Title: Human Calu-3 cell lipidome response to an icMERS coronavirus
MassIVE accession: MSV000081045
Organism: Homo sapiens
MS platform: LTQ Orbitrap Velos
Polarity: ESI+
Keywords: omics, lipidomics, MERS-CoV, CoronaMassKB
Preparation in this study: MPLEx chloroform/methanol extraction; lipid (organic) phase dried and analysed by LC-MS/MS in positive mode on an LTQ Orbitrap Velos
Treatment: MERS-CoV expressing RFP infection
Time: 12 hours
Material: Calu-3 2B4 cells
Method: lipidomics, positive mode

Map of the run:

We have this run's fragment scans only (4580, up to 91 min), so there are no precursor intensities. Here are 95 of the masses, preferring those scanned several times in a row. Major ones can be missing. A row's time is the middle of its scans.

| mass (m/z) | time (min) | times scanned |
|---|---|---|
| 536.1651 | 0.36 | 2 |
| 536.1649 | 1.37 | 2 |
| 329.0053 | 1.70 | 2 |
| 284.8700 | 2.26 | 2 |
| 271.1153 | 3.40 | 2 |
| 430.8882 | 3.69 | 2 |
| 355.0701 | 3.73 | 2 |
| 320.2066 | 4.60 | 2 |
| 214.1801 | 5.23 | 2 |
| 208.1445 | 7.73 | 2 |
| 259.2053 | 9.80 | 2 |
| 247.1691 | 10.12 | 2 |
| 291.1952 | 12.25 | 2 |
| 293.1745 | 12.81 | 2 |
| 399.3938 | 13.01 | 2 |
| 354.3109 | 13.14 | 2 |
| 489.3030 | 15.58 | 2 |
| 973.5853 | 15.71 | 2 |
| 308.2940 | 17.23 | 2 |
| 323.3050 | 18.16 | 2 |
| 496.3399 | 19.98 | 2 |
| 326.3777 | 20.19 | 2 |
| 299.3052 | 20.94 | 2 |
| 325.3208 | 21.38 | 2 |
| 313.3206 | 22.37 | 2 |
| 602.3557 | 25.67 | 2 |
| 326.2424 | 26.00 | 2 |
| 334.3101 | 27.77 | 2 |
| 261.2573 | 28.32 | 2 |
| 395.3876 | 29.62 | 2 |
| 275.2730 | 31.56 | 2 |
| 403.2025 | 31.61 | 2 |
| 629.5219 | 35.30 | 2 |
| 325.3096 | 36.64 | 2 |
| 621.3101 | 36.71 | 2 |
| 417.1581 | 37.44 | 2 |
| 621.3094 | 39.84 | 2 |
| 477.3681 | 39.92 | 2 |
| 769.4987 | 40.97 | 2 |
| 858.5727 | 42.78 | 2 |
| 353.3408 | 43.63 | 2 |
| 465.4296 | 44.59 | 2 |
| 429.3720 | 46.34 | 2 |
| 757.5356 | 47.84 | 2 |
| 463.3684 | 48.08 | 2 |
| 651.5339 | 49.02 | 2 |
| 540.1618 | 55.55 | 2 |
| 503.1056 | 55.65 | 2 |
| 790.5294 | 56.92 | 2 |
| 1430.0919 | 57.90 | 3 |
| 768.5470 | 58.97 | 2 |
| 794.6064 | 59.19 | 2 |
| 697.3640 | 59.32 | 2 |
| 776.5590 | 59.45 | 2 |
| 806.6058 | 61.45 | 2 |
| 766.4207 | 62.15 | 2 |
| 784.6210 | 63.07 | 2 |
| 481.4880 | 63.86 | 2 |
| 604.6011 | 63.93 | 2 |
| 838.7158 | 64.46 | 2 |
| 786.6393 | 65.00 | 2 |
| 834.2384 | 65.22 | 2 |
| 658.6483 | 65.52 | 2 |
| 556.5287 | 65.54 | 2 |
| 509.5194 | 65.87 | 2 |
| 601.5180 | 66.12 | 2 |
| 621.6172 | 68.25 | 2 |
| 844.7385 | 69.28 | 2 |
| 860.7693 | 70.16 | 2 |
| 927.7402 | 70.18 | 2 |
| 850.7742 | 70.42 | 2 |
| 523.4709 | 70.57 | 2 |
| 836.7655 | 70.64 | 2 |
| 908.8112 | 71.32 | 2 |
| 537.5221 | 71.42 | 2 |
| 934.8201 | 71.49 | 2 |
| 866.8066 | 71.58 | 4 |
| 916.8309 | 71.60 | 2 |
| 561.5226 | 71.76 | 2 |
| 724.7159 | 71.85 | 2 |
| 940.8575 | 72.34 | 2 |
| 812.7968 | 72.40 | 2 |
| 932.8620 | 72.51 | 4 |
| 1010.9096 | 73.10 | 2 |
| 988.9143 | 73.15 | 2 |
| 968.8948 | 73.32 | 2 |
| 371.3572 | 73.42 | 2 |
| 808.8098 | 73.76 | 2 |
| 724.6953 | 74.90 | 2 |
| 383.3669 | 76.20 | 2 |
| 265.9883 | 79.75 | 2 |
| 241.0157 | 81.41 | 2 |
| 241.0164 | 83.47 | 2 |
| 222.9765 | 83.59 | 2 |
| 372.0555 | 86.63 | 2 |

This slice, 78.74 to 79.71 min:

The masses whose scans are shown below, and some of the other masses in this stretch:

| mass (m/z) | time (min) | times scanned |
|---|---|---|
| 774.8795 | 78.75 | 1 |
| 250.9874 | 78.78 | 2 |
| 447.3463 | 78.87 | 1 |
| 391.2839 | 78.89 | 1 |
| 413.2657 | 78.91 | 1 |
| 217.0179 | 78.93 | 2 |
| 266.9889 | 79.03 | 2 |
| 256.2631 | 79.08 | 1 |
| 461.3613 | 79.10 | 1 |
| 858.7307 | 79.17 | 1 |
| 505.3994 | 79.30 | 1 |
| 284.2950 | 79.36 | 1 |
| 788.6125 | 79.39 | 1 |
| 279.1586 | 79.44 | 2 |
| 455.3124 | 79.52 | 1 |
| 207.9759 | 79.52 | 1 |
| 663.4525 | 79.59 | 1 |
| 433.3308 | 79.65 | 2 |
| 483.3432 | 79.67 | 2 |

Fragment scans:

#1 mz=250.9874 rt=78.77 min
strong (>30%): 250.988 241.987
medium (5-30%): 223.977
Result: Reads as inorganic or metal-containing ion. Estimated probability 0.80.

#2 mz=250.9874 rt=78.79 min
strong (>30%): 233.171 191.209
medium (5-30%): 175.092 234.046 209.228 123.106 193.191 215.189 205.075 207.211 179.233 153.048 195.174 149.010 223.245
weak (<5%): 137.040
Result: Reads as inorganic or metal-containing ion. A better scan would help confirm this. Estimated probability 0.78.

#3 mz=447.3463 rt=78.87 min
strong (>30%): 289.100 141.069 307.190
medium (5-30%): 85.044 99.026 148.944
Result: Ion C28H47O4+, likely [M+H]+ of C28H46O4; structure open. Much of the strong signal is not assigned to this ion.

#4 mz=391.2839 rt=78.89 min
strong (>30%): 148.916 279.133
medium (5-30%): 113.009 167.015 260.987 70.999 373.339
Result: Tentative composition C24H39O4+. A better scan would help confirm this. Much of the strong signal is not assigned to this ion.

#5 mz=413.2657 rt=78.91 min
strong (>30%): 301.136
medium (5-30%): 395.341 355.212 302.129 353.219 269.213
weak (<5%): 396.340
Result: Tentative composition C24H38NaO4+. A better scan would help confirm this. Much of the strong signal is not assigned to this ion.

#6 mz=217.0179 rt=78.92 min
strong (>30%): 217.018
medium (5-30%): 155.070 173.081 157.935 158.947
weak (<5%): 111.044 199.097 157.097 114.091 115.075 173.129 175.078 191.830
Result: Fragments with one fitting formula: 111.044 C6H7O2+. No formula scored well. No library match.

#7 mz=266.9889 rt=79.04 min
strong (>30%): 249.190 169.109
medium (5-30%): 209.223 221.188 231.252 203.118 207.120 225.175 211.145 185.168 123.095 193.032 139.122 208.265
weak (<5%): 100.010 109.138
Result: Reads as inorganic or metal-containing ion. A better scan would help confirm this. Estimated probability 0.78.

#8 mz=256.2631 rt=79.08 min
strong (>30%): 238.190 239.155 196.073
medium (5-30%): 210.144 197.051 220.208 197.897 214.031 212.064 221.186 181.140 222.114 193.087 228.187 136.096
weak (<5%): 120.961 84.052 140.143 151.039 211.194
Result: Tentative composition C16H34NO+. Much of the strong signal is not assigned to this ion.

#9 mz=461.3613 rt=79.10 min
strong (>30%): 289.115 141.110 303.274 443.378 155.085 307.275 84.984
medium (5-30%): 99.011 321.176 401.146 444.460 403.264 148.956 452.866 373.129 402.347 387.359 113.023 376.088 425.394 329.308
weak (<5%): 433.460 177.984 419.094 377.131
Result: Tentative composition C29H49O4+. A better scan would help confirm this. Much of the strong signal is not assigned to this ion.

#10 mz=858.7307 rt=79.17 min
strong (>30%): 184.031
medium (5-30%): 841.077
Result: A weak lead: PC O-42:1, C50H100NO7P, [M+H]+. This ion alone may not settle the call. Estimated probability 0.68.

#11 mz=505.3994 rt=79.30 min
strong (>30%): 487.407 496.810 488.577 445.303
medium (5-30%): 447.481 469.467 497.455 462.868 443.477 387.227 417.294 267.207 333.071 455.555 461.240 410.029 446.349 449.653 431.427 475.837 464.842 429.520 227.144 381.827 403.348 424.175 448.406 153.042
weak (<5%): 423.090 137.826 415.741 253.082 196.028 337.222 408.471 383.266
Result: Tentative composition C30H53N2O4+. A better scan would help confirm this. Much of the strong signal is not assigned to this ion.

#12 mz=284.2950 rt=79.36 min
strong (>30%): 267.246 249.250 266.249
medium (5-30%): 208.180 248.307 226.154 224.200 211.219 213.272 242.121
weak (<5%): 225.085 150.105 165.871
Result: Tentative composition C18H38NO+. Much of the strong signal is not assigned to this ion.

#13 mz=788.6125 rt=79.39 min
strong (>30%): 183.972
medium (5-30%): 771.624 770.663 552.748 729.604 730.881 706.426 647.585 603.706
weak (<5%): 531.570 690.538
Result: Tentative composition C44H87NO8P+. A better scan would help confirm this. Much of the strong signal is not assigned to this ion.

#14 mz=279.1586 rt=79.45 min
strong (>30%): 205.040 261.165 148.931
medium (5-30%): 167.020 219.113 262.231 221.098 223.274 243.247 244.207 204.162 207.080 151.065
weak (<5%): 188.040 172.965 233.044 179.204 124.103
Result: Tentative composition C16H23O4+. A better scan would help confirm this. Much of the strong signal is not assigned to this ion.

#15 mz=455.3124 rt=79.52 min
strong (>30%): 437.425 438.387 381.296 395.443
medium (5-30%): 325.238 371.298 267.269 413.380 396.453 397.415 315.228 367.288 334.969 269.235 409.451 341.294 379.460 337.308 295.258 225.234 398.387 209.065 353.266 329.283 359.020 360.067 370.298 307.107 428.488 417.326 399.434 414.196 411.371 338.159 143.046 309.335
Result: Tentative composition C27H44NaO4+. This ion alone may not settle the call.

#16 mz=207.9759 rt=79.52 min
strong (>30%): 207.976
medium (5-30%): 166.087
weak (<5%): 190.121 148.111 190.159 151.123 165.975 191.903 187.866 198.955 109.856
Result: No formula scored well. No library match.

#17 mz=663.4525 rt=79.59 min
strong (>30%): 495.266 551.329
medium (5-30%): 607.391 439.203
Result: [M+H]+ of C42H63O4P; best candidate, uncertain: Tris(2,4-di-tert-butylphenyl)phosphate, CC(C)(C)c1ccc(OP(=O)(Oc2ccc(C(C)(C)C)cc2C(C)(C)C)Oc2ccc(C(C)(C)C)cc2C(C)(C)C)c(C(C)(C)C)c1. Estimated probability 0.54. Likely class: Organic phosphoric acids and derivatives.
Structure candidates for C42H63O4P [M+H]+, most likely first:
54% Tris(2,4-di-tert-butylphenyl)phosphate, CC(C)(C)c1ccc(OP(=O)(Oc2ccc(C(C)(C)C)cc2C(C)(C)C)Oc2ccc(C(C)(C)C)cc2C(C)(C)C)c(C(C)(C)C)c1
4% tris(3,5-ditert-butylphenyl) phosphate, CC(C)(C)c1cc(OP(=O)(Oc2cc(C(C)(C)C)cc(C(C)(C)C)c2)Oc2cc(C(C)(C)C)cc(C(C)(C)C)c2)cc(C(C)(C)C)c1
42% none of these
Peak formulas, by exact mass:
439.203 C26H32O4P+
495.266 C30H40O4P+ (C12H24 lost)
551.329 C34H48O4P+ (C8H16 lost)
607.391 C38H56O4P+ (C4H8 lost)

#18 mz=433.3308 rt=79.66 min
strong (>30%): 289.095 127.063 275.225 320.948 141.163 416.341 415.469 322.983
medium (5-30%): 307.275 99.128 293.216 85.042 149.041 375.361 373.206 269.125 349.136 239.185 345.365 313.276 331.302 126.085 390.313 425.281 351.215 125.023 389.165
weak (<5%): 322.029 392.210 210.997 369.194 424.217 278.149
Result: Tentative composition C27H45O4+. A better scan would help confirm this. Much of the strong signal is not assigned to this ion.

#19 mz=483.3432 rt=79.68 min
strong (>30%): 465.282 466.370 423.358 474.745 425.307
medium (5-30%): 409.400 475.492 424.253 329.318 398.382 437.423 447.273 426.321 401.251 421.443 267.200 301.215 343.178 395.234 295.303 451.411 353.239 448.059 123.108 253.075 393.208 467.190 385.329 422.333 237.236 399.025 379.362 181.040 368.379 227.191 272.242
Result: Tentative composition C29H48NaO4+. This ion alone may not settle the call.

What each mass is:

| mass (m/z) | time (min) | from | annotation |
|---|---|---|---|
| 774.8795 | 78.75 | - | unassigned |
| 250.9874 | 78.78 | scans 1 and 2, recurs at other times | probably an inorganic or metal-containing ion (perhaps background, or a peak's tail) |
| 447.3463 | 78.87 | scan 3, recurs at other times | probably C28H46O4 [M+H]+ (the spectrum may be mixed) (perhaps background, or a peak's tail) |
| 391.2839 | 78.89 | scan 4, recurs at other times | tentatively C24H39O4+ (the spectrum may be mixed) (perhaps background, or a peak's tail) |
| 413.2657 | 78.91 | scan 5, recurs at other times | tentatively C24H38NaO4+ (the spectrum may be mixed) (perhaps background, or a peak's tail) |
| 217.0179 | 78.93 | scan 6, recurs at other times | unassigned (perhaps background, or a peak's tail) |
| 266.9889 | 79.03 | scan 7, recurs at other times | probably an inorganic or metal-containing ion (perhaps background, or a peak's tail) |
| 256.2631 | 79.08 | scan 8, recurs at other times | tentatively C16H34NO+ (the spectrum may be mixed) (perhaps background, or a peak's tail) |
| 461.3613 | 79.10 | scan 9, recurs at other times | tentatively C29H49O4+ (the spectrum may be mixed) (perhaps background, or a peak's tail) |
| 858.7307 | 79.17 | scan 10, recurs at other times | tentatively PC O-42:1, C50H100NO7P [M+H]+ (perhaps background, or a peak's tail) |
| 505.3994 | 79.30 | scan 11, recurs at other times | tentatively C30H53N2O4+ (the spectrum may be mixed) (perhaps background, or a peak's tail) |
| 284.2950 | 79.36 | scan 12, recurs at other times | tentatively C18H38NO+ (the spectrum may be mixed) (perhaps background, or a peak's tail) |
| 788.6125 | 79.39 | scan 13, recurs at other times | tentatively C44H87NO8P+ (the spectrum may be mixed) (perhaps background, or a peak's tail) |
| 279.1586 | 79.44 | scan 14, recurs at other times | tentatively C16H23O4+ (the spectrum may be mixed) (perhaps background, or a peak's tail) |
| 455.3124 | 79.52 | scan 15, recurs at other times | tentatively C27H44NaO4+ (perhaps background, or a peak's tail) |
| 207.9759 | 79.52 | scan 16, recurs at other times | unassigned (perhaps background, or a peak's tail) |
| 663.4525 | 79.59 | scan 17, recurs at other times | tentatively Tris(2,4-di-tert-butylphenyl)phosphate, C42H63O4P [M+H]+, usually a lab contaminant (perhaps background, or a peak's tail) |
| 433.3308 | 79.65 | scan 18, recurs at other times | tentatively C27H45O4+ (the spectrum may be mixed) (perhaps background, or a peak's tail) |
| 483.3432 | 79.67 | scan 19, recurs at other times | tentatively C29H48NaO4+ (perhaps background, or a peak's tail) |